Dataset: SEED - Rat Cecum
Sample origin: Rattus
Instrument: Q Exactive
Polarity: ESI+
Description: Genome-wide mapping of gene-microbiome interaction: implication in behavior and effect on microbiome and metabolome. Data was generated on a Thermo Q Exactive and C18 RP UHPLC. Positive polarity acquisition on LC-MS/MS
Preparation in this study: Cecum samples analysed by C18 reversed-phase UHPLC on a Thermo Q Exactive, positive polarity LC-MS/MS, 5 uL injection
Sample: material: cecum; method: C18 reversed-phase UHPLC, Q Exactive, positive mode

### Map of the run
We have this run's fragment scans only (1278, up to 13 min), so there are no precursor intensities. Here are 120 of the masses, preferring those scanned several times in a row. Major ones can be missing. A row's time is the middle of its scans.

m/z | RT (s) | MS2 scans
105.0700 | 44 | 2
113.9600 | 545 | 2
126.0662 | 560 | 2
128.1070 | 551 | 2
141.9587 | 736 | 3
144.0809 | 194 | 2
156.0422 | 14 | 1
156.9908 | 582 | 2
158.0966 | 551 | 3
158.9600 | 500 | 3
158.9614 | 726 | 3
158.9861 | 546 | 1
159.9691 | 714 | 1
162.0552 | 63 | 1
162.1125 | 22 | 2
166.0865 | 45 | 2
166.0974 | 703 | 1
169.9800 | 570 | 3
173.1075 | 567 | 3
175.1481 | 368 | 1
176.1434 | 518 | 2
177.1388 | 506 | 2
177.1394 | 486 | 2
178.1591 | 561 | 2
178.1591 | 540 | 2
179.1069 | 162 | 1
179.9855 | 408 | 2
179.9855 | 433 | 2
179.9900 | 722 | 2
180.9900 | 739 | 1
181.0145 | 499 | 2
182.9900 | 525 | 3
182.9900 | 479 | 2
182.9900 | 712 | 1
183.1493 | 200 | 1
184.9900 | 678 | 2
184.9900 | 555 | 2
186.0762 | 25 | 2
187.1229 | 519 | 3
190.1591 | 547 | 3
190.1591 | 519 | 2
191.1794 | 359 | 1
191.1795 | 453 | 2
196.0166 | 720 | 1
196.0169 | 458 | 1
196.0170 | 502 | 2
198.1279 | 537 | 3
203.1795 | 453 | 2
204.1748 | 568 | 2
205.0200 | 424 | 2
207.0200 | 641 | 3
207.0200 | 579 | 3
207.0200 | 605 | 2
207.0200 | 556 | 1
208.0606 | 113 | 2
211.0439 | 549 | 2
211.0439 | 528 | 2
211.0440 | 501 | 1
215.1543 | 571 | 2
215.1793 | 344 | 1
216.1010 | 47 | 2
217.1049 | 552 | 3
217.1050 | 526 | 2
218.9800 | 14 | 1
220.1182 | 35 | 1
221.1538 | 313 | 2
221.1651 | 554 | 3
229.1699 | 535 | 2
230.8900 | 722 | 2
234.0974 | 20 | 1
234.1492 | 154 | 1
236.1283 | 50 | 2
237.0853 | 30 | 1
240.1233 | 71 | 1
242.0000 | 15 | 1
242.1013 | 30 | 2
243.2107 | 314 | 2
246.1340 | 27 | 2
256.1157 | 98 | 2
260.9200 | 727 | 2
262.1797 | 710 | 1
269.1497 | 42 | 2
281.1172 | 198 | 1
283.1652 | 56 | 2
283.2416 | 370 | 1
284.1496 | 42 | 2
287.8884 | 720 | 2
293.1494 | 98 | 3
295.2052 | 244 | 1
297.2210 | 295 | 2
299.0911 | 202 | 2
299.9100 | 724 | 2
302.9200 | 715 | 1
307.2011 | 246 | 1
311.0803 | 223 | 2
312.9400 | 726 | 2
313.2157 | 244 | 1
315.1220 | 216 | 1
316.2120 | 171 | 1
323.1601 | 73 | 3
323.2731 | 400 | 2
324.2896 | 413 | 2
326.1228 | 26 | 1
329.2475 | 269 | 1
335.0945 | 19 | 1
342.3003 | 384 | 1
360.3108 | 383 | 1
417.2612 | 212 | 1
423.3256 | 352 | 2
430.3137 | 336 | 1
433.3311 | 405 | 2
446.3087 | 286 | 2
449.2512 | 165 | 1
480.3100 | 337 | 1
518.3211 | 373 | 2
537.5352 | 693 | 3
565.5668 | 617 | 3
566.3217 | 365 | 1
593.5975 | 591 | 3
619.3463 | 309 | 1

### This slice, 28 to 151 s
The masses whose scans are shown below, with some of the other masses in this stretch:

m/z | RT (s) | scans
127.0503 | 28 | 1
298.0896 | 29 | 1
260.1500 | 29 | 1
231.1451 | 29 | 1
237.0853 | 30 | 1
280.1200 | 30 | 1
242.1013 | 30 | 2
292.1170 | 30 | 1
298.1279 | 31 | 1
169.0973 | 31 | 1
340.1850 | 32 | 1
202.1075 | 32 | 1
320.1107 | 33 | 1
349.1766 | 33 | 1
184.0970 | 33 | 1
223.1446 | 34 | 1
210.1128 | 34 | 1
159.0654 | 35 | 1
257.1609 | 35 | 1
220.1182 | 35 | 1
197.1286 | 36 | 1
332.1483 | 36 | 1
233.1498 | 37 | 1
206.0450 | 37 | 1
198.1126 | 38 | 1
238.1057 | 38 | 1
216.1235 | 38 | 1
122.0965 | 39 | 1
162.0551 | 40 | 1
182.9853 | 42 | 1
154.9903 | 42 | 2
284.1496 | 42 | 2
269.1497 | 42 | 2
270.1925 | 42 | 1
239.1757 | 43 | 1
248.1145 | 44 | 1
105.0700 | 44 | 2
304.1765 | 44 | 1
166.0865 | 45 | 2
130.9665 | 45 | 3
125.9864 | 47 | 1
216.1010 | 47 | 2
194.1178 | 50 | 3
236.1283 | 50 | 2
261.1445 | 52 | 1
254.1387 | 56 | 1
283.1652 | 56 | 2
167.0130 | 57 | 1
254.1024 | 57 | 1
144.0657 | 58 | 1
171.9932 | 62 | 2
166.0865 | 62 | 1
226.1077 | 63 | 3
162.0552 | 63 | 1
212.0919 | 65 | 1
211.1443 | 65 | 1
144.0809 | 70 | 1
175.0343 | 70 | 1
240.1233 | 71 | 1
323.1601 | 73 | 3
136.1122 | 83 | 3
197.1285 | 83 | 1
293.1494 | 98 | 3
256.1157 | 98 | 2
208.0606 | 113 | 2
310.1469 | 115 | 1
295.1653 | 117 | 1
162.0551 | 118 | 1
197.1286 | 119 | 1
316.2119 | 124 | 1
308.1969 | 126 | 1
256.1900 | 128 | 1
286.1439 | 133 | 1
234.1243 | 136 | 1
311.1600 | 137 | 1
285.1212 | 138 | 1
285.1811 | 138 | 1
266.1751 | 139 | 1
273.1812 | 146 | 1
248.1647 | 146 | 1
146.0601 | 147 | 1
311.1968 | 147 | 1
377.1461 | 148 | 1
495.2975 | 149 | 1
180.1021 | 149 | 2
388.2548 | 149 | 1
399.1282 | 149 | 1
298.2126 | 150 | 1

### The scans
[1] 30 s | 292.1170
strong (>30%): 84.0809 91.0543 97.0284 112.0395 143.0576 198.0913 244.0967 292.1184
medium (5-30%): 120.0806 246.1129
Ion formula probably C15H18NO5+.
Fragment ions: 292.1184 precursor | 246.1129 C14H16NO3+ loss of CH2O2 | 244.0967 C14H14NO3+ loss of CH4O2 | 198.0913 C13H12NO+ loss of C2H6O4 | 120.0806 C8H10N+ | 112.0395 C5H6NO2+ | 97.0284 C5H5O2+ | 91.0543 C7H7+ | 84.0809 C5H10N+

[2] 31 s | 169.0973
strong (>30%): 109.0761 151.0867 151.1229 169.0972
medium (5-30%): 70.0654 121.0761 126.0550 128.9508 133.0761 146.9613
C8H13N2O2+; most likely C8H12N2O2 as [M+H]+. No structure assigned.
Fragment ions: 169.0972 precursor | 151.0867 C8H11N2O+ loss of H2O | 133.0761 C8H9N2+ loss of 2 H2O | 126.0550 C6H8NO2+ loss of C2H5N | 121.0761 C7H9N2+ loss of CH4O2 | 109.0761 C6H9N2+ loss of C2H4O2 | 70.0654 C4H8N+ loss of C4H5NO2

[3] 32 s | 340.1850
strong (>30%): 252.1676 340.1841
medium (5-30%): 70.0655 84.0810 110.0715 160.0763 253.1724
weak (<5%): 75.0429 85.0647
Ion formula probably C14H27N3NaO5+. This ion alone may not settle the call.
Fragment ions: 340.1841 precursor | 252.1676 C11H23N3NaO2+ loss of C3H4O3 | 160.0763 C10H10NO+ | 110.0715 C5H8N3+ | 85.0647 C5H9O+ | 84.0810 C5H10N+ | 70.0655 C4H8N+

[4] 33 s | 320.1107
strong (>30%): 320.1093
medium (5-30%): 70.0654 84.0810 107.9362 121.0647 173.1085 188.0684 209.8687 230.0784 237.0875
Ion formula probably C14H19NNaO6+.
Fragment ions: 320.1093 precursor | 230.0784 C11H13NNaO3+ loss of C3H6O3 | 188.0684 C9H11NNaO2+ | 121.0647 C8H9O+ | 84.0810 C5H10N+ | 70.0654 C4H8N+

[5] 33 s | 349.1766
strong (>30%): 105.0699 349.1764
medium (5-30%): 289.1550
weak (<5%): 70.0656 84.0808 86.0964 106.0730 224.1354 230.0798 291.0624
Ion formula probably C18H25N2O5+.
Fragment ions: 349.1764 precursor | 289.1550 C16H21N2O3+ loss of C2H4O2 | 105.0699 C8H9+

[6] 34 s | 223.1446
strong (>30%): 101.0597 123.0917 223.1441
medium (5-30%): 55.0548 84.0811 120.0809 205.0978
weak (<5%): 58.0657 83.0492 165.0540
Ion formula probably C12H19N2O2+.
Fragment ions: 223.1441 precursor | 123.0917 C7H11N2+ | 120.0809 C8H10N+ | 101.0597 C5H9O2+ | 84.0811 C5H10N+ | 83.0492 C5H7O+ | 58.0657 C3H8N+ | 55.0548 C4H7+

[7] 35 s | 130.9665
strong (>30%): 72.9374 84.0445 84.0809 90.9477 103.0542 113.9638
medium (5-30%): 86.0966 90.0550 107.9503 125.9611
Reads as inorganic or metal-containing ion.

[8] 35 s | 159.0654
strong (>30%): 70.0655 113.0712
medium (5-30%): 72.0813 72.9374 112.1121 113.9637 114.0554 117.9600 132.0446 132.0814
By mass alone: 114.0554 C5H8NO2+, 113.0712 C5H9N2O+.

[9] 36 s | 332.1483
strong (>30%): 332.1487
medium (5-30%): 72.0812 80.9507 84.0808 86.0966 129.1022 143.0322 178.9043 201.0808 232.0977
Ion formula probably C18H22NO5+. This scan alone may not settle the call.
Fragment ions: 332.1487 precursor | 232.0977 C13H14NO3+ | 86.0966 C5H12N+ | 84.0808 C5H10N+ | 72.0812 C4H10N+
Structure candidates for C18H21NO5 [M+H]+, most likely first: Undulatine, COc1c2c(cc3c1OCO3)C13CCN(C2)C1CC(OC)C1OC13: 0.24 | none of these: 0.76

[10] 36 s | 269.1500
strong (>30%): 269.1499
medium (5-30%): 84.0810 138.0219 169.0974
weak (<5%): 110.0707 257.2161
Ion formula probably C13H21N2O4+. This ion alone may not settle the call.
Fragment ions: 269.1499 precursor | 169.0974 C8H13N2O2+ | 84.0810 C5H10N+

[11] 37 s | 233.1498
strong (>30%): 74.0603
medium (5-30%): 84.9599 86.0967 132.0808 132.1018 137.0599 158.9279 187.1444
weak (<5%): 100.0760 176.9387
C10H21N2O4+; most likely C10H20N2O4 as [M+H]+. No structure assigned.
Fragment ions: 187.1444 C9H19N2O2+ loss of CH2O2 | 137.0599 C8H9O2+ | 132.1018 C6H14NO2+ | 132.0808 C9H10N+ | 100.0760 C5H10NO+ | 86.0967 C5H12N+ | 74.0603 C3H8NO+

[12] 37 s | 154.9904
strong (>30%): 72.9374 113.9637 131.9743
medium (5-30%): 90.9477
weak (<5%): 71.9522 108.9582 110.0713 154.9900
Reads as inorganic or metal-containing ion.

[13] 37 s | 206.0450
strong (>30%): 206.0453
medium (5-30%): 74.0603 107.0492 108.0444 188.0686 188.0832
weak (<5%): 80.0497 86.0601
C10H8NO4+; most likely C10H7NO4 as [M+H]+. No structure assigned. This scan alone may not settle the call.
Fragment ions: 206.0453 precursor | 108.0444 C6H6NO+ loss of C4H2O3 | 107.0492 C7H7O+ loss of C3HNO3
Structure candidates for C10H7NO4 [M+H]+, most likely first: xanthurenic acid, O=C(O)c1cc(O)c2cccc(O)c2n1: 0.06 | O=C(O)c1cc(=O)[nH]c2c(O)cccc12: 0.04 | 6-hydroxykynurenic acid, O=C(O)c1cc(=O)c2cc(O)ccc2[nH]1: 0.03 | none of these: 0.87

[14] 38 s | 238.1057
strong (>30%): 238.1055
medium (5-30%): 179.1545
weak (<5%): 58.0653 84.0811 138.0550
Ion formula probably C10H17NNaO4+. This ion alone may not settle the call.
Fragment ions: 238.1055 precursor | 138.0550 C7H8NO2+ | 84.0811 C5H10N+ | 58.0653 C3H8N+

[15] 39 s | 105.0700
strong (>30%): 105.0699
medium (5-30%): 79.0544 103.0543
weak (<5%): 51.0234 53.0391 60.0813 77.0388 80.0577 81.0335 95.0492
Ion formula C8H9+; adduct and structure open. Possibly formed in the source.
Fragment ions: 105.0699 precursor | 79.0544 C6H7+ loss of C2H2 | 53.0391 C4H5+ loss of C4H4

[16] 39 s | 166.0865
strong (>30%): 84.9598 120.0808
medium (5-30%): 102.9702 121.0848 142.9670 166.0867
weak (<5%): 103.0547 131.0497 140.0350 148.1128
C9H12NO2+; most likely C9H11NO2 as [M+H]+. No structure assigned.
Fragment ions: 166.0867 precursor | 120.0808 C8H10N+ loss of CH2O2 | 103.0547 C8H7+ loss of CH5NO2
Structure candidates for C9H11NO2 [M+H]+, most likely first: Phenylalanine, NC(Cc1ccccc1)C(=O)O: 0.41 | none of these: 0.59

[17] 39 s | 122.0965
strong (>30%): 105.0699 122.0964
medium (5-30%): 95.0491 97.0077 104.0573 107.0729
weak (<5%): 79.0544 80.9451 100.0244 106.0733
Ion formula C8H12N+; adduct and structure open. Possibly formed in the source.
Fragment ions: 122.0964 precursor | 105.0699 C8H9+ loss of NH3

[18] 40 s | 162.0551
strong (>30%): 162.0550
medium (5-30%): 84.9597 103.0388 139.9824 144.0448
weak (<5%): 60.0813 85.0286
Ion formula C9H8NO2+; adduct and structure open.

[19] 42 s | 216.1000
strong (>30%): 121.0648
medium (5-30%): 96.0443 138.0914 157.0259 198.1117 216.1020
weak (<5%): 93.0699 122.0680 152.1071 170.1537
Ion formula probably C11H15NNaO2+. This ion alone may not settle the call.
Fragment ions: 216.1020 precursor | 157.0259 C8H6NaO2+ loss of C3H9N | 138.0914 C8H12NO+ loss of C3H3NaO | 121.0648 C8H9O+ loss of C3H6NNaO | 96.0443 C5H6NO+ | 93.0699 C7H9+

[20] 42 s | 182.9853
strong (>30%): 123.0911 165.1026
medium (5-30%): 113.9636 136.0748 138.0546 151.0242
Reads as inorganic or metal-containing ion. This scan alone may not settle the call.

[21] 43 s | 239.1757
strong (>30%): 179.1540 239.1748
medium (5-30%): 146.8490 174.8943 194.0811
Ion formula probably C13H23N2O2+.

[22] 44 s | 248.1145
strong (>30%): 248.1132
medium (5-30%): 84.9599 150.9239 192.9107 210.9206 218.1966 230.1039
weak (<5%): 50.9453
Ion formula probably C11H14N5O2+. This scan alone may not settle the call.

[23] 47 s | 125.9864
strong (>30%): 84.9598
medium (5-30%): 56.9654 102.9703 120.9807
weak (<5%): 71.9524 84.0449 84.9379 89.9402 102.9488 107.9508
Probably not a sample metabolite as such: calcium adduct ion, CaC3H4NO2+.

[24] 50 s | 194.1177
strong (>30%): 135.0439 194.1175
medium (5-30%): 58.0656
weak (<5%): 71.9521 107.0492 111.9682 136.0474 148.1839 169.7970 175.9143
[M]+ of C11H16NO2; best candidate, uncertain: (4-carboxyphenyl)methyl-trimethylazanium, C[N+](C)(C)Cc1ccc(C(=O)O)cc1.
Fragment ions: 194.1175 precursor | 135.0439 C8H7O2+ loss of C3H9N | 107.0492 C7H7O+ loss of C4H9NO | 58.0656 C3H8N+
Structure candidates for C11H16NO2 [M]+, most likely first: (4-carboxyphenyl)methyl-trimethylazanium, C[N+](C)(C)Cc1ccc(C(=O)O)cc1: 0.58 | (3-carboxyphenyl)methyl-trimethylazanium, C[N+](C)(C)Cc1cccc(C(=O)O)c1: 0.06 | none of these: 0.36

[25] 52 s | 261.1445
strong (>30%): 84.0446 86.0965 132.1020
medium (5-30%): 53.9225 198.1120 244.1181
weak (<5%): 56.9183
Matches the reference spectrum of gamma-Glutamylleucine. Formula C11H20N2O5, ion [M+H]+, structure CC(C)CC(NC(=O)CCC(N)C(=O)O)C(=O)O. Isomers are not excluded.
Fragment ions: 244.1181 C11H18NO5+ loss of NH3 | 198.1120 C10H16NO3+ loss of CH5NO2 | 132.1020 C6H14NO2+ | 86.0965 C5H12N+ | 84.0446 C4H6NO+

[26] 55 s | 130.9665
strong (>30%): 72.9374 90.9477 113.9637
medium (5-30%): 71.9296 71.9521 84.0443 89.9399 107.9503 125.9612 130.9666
Reads as inorganic or metal-containing ion.

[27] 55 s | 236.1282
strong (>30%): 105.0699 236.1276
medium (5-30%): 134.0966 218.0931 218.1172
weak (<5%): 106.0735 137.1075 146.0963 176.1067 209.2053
Ion formula C13H18NO3+; adduct and structure open.
Fragment ions: 236.1276 precursor | 218.1172 C13H16NO2+ loss of H2O | 218.0931 C13H14O3+• | 134.0966 C9H12N+ | 105.0699 C8H9+

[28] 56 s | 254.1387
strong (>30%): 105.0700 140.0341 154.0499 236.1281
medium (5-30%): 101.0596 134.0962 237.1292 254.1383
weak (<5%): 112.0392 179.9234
Ion formula probably C13H20NO4+.
Fragment ions: 254.1383 precursor | 236.1281 C13H18NO3+ loss of H2O | 154.0499 C7H8NO3+ | 140.0341 C6H6NO3+ | 134.0962 C9H12N+ | 112.0392 C5H6NO2+ | 105.0700 C8H9+ | 101.0596 C5H9O2+

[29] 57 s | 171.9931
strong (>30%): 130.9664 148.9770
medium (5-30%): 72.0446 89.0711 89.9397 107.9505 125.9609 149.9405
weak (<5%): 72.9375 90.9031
Reads as inorganic or metal-containing ion.

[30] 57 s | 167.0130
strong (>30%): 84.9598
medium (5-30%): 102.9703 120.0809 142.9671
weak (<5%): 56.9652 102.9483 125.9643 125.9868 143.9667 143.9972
Probably not a sample metabolite as such: calcium adduct ion, CaC5H7N2O2+.

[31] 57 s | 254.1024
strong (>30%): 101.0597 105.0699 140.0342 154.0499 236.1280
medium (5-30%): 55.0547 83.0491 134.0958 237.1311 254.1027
C12H16NO5+; most likely C12H15NO5 as [M+H]+. No structure assigned.
Fragment ions: 254.1027 precursor | 154.0499 C7H8NO3+ | 140.0342 C6H6NO3+ | 134.0958 C9H12N+ | 105.0699 C8H9+ | 101.0597 C5H9O2+ | 83.0491 C5H7O+ | 55.0547 C4H7+

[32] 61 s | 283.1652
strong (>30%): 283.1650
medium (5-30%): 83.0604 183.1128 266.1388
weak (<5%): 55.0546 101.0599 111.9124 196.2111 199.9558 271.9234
Ion formula probably C14H23N2O4+.
Fragment ions: 283.1650 precursor | 266.1388 C14H20NO4+ loss of NH3 | 183.1128 C9H15N2O2+ | 101.0599 C5H9O2+ | 83.0604 C4H7N2+ | 55.0546 C4H7+
Structure candidates for C14H23N2O4 [M]+, most likely first: Cc1n(CCCCC(=O)O)cc[n+]1CCCCC(=O)O (in silico): 0.16 | none of these: 0.84

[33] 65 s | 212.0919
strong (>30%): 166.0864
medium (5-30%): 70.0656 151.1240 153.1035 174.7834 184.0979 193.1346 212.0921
Ion formula C10H14NO4+; adduct and structure open.
Fragment ions: 212.0921 precursor | 166.0864 C9H12NO2+ loss of CH2O2 | 70.0656 C4H8N+

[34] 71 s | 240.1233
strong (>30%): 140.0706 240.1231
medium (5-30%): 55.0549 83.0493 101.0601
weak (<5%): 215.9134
Ion formula C12H18NO4+; adduct and structure open.
Fragment ions: 240.1231 precursor | 140.0706 C7H10NO2+ | 101.0601 C5H9O2+ | 83.0493 C5H7O+ | 55.0549 C4H7+
Structure candidates for C12H17NO4 [M+H]+, most likely first: CCc1c(O)c(=O)ccn1CCCCC(=O)O (in silico): 0.17 | none of these: 0.83

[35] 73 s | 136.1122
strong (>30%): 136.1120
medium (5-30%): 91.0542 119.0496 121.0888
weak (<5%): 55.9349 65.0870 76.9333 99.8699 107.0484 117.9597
Ion formula C9H14N+; adduct and structure open.
Fragment ions: 136.1120 precursor | 121.0888 C8H11N+• | 91.0542 C7H7+ loss of C2H7N

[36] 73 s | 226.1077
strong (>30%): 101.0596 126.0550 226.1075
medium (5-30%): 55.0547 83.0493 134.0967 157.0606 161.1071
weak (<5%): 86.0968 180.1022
Ion formula probably C11H16NO4+.
Fragment ions: 226.1075 precursor | 180.1022 C10H14NO2+ loss of CH2O2 | 134.0967 C9H12N+ loss of C2H4O4 | 126.0550 C6H8NO2+ | 101.0596 C5H9O2+ | 86.0968 C5H12N+ | 83.0493 C5H7O+ | 55.0547 C4H7+
Structure candidates for C11H15NO4 [M+H]+, most likely first: 5-(3-hydroxy-2-methyl-4-oxo-1-pyridinyl)pentanoic acid, Cc1c(O)c(=O)ccn1CCCCC(=O)O: 0.35 | none of these: 0.65

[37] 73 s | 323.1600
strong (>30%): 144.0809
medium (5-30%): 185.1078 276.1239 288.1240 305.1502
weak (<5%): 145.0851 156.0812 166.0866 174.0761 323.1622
C16H23N2O5+; most likely C16H22N2O5 as [M+H]+. No structure assigned.
Fragment ions: 323.1622 precursor | 305.1502 C16H21N2O4+ loss of H2O | 288.1240 C16H18NO4+ loss of H2O + NH3 | 276.1239 C15H18NO4+ loss of CH5NO | 185.1078 C12H13N2+ | 174.0761 C7H12NO4+ | 144.0809 C10H10N+
Structure candidates for C16H22N2O5 [M+H]+, most likely first: OCC1OC(O)C(NCCc2c[nH]c3ccccc23)C(O)C1O (in silico): 0.07 | NCCc1cn(C2OC(CO)C(O)C(O)C2O)c2ccccc12: 0.06 | OCC1OC(NCCc2c[nH]c3ccccc23)C(O)C(O)C1O (in silico): 0.03 | none of these: 0.84

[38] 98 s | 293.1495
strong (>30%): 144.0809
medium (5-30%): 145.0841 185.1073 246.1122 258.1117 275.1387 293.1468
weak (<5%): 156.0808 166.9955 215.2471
C15H21N2O4+; most likely C15H20N2O4 as [M+H]+. No structure assigned.
Fragment ions: 293.1468 precursor | 275.1387 C15H19N2O3+ loss of H2O | 258.1117 C15H16NO3+ loss of H2O + NH3 | 246.1122 C14H16NO3+ loss of CH5NO | 185.1073 C12H13N2+ | 144.0809 C10H10N+
Structure candidates for C15H20N2O4 [M+H]+, most likely first: 2-[2-(1H-indol-3-yl)ethylamino]oxane-3,4,5-triol, OC1COC(NCCc2c[nH]c3ccccc23)C(O)C1O: 0.08 | OCC(O)C(O)C(O)C1NCCc2c1[nH]c1ccccc21 (in silico): 0.08 | none of these: 0.84

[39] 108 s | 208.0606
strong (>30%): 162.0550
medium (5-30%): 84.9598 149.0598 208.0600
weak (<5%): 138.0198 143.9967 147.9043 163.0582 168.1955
C10H10NO4+; most likely C10H9NO4 as [M+H]+. No structure assigned.
Fragment ions: 208.0600 precursor | 162.0550 C9H8NO2+ loss of CH2O2 | 149.0598 C9H9O2+ loss of CHNO2

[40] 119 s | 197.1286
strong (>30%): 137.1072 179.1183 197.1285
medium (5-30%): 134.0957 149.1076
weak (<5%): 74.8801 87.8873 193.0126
Ion formula C10H17N2O2+; adduct and structure open.
Fragment ions: 197.1285 precursor | 179.1183 C10H15N2O+ loss of H2O | 149.1076 C9H13N2+ loss of CH4O2 | 137.1072 C8H13N2+ loss of C2H4O2 | 134.0957 C9H12N+ loss of CH5NO2

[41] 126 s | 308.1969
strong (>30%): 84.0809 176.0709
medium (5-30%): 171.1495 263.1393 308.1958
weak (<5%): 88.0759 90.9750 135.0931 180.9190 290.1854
Ion formula C16H26N3O3+; adduct and structure open.
Fragment ions: 308.1958 precursor | 263.1393 C14H19N2O3+ loss of C2H7N | 176.0709 C10H10NO2+ | 171.1495 C9H19N2O+ | 84.0809 C5H10N+

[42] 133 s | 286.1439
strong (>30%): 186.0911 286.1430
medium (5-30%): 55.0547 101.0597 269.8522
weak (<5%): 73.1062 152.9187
Ion formula C17H20NO3+; adduct and structure open.
Fragment ions: 286.1430 precursor | 186.0911 C12H12NO+ | 101.0597 C5H9O2+ | 55.0547 C4H7+

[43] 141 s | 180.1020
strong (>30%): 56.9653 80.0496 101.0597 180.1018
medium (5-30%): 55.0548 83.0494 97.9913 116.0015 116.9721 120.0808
Ion formula C10H14NO2+; adduct and structure open.
Fragment ions: 180.1018 precursor | 120.0808 C8H10N+ loss of C2H4O2 | 101.0597 C5H9O2+ loss of C5H5N | 83.0494 C5H7O+ loss of C5H7NO | 80.0496 C5H6N+ | 55.0548 C4H7+
Structure candidates for C10H14NO2 [M]+, most likely first: carboxybutylpyridinium, O=C(O)CCCC[n+]1ccccc1: 0.29 | none of these: 0.71

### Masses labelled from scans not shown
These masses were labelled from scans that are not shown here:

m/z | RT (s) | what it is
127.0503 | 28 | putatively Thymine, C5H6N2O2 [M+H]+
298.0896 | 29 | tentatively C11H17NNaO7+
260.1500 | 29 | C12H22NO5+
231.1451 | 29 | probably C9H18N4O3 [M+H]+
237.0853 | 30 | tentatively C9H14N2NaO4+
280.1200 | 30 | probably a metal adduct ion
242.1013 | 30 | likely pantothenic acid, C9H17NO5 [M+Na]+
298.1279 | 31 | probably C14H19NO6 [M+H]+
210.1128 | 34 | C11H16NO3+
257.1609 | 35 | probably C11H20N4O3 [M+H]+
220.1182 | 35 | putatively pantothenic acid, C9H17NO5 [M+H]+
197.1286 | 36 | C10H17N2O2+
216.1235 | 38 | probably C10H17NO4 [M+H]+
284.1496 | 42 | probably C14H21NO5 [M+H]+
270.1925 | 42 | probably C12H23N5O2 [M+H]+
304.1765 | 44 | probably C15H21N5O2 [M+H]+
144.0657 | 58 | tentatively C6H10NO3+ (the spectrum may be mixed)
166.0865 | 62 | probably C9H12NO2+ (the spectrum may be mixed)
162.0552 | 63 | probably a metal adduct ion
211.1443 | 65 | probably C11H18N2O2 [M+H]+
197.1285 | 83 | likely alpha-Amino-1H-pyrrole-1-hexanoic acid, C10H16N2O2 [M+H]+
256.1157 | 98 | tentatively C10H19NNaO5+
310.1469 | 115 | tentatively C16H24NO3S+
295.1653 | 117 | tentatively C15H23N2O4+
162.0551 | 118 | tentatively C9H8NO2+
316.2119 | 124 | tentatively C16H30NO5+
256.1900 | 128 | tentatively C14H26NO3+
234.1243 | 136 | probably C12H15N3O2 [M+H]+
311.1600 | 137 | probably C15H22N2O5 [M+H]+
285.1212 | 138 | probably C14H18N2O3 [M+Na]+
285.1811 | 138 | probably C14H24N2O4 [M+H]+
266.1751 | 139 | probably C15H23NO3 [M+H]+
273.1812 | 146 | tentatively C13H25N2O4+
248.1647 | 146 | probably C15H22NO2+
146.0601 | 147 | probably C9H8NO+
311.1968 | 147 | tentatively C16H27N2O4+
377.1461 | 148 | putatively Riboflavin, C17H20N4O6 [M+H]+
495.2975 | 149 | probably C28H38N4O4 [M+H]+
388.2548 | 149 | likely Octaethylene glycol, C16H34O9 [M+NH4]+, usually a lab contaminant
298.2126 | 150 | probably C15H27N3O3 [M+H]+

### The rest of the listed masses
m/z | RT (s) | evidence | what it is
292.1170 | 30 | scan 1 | tentatively C15H18NO5+
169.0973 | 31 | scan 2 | probably C8H12N2O2 [M+H]+
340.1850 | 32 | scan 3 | tentatively C14H27N3NaO5+
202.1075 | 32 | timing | probably [M+H-H2O]+ of the molecule that gives 220.1182 (putatively pantothenic acid)
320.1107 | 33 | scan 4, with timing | probably [M+Na]+ of the molecule that gives 298.1279 (C14H19NO6)
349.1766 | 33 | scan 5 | tentatively C18H25N2O5+
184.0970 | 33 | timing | probably [M+H-2H2O]+ of the molecule that gives 220.1182 (putatively pantothenic acid)
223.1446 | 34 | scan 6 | tentatively C12H19N2O2+
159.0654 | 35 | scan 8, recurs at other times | unassigned (perhaps background, or a peak's tail)
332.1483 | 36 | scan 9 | tentatively C18H22NO5+
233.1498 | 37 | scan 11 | probably C10H20N2O4 [M+H]+
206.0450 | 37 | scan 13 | probably C10H7NO4 [M+H]+
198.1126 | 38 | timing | probably [M+H-H2O]+ of the molecule that gives 216.1235 (C10H17NO4)
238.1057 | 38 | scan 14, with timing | probably [M+Na]+ of the molecule that gives 216.1235 (C10H17NO4)
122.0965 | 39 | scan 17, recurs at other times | C8H12N+ (perhaps background, or a peak's tail)
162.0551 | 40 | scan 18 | probably C9H8NO2+
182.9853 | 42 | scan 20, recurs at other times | probably an inorganic or metal-containing ion (perhaps background, or a peak's tail)
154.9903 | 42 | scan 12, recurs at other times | probably an inorganic or metal-containing ion (perhaps background, or a peak's tail)
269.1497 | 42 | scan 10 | tentatively C13H21N2O4+
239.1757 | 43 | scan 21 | tentatively C13H23N2O2+
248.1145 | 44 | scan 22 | tentatively C11H14N5O2+
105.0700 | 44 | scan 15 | C8H9+
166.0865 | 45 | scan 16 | probably C9H11NO2 [M+H]+
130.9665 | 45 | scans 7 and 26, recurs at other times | probably an inorganic or metal-containing ion (perhaps background, or a peak's tail)
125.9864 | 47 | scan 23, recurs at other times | probably a calcium adduct ion (perhaps background, or a peak's tail)
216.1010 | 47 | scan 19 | tentatively C11H15NNaO2+
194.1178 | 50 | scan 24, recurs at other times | tentatively (4-carboxyphenyl)methyl-trimethylazanium, C11H16NO2 [M]+, usually a lab contaminant (perhaps background, or a peak's tail)
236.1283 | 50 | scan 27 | C13H18NO3+
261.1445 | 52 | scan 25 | putatively gamma-Glutamylleucine or an isomer, C11H20N2O5 [M+H]+
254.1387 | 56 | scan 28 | tentatively C13H20NO4+
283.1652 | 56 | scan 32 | tentatively C14H23N2O4+
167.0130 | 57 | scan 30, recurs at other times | probably a calcium adduct ion (perhaps background, or a peak's tail)
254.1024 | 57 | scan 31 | probably C12H15NO5 [M+H]+
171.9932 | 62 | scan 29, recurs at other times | probably an inorganic or metal-containing ion (perhaps background, or a peak's tail)
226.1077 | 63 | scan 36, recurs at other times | tentatively C11H16NO4+ (perhaps background, or a peak's tail)
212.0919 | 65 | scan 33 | C10H14NO4+
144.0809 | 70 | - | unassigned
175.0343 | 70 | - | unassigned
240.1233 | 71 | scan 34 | C12H18NO4+
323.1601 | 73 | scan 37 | probably C16H22N2O5 [M+H]+
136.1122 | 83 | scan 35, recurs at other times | C9H14N+ (perhaps background, or a peak's tail)
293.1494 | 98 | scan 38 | probably C15H20N2O4 [M+H]+
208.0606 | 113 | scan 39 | probably C10H9NO4 [M+H]+
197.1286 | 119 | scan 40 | C10H17N2O2+
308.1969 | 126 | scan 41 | C16H26N3O3+
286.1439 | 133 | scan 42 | C17H20NO3+
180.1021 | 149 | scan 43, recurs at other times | C10H14NO2+ (perhaps background, or a peak's tail)
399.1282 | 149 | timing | probably [M+Na]+ of the molecule that gives 377.1461 (putatively Riboflavin)

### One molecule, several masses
- At 31 s, 2 masses probably come from one molecule, C14H19NO6: 298.1279 [M+H]+ and 320.1107 [M+Na]+.
- At 35 s, 3 masses probably come from one molecule, putatively pantothenic acid (C9H17NO5): 220.1182 [M+H]+, 202.1075 [M+H-H2O]+ and 184.0970 [M+H-2H2O]+.
- At 38 s, 3 masses probably come from one molecule, C10H17NO4: 216.1235 [M+H]+, 238.1057 [M+Na]+ and 198.1126 [M+H-H2O]+.
- At 148 s, 2 masses probably come from one molecule, putatively Riboflavin (C17H20N4O6): 377.1461 [M+H]+ and 399.1282 [M+Na]+.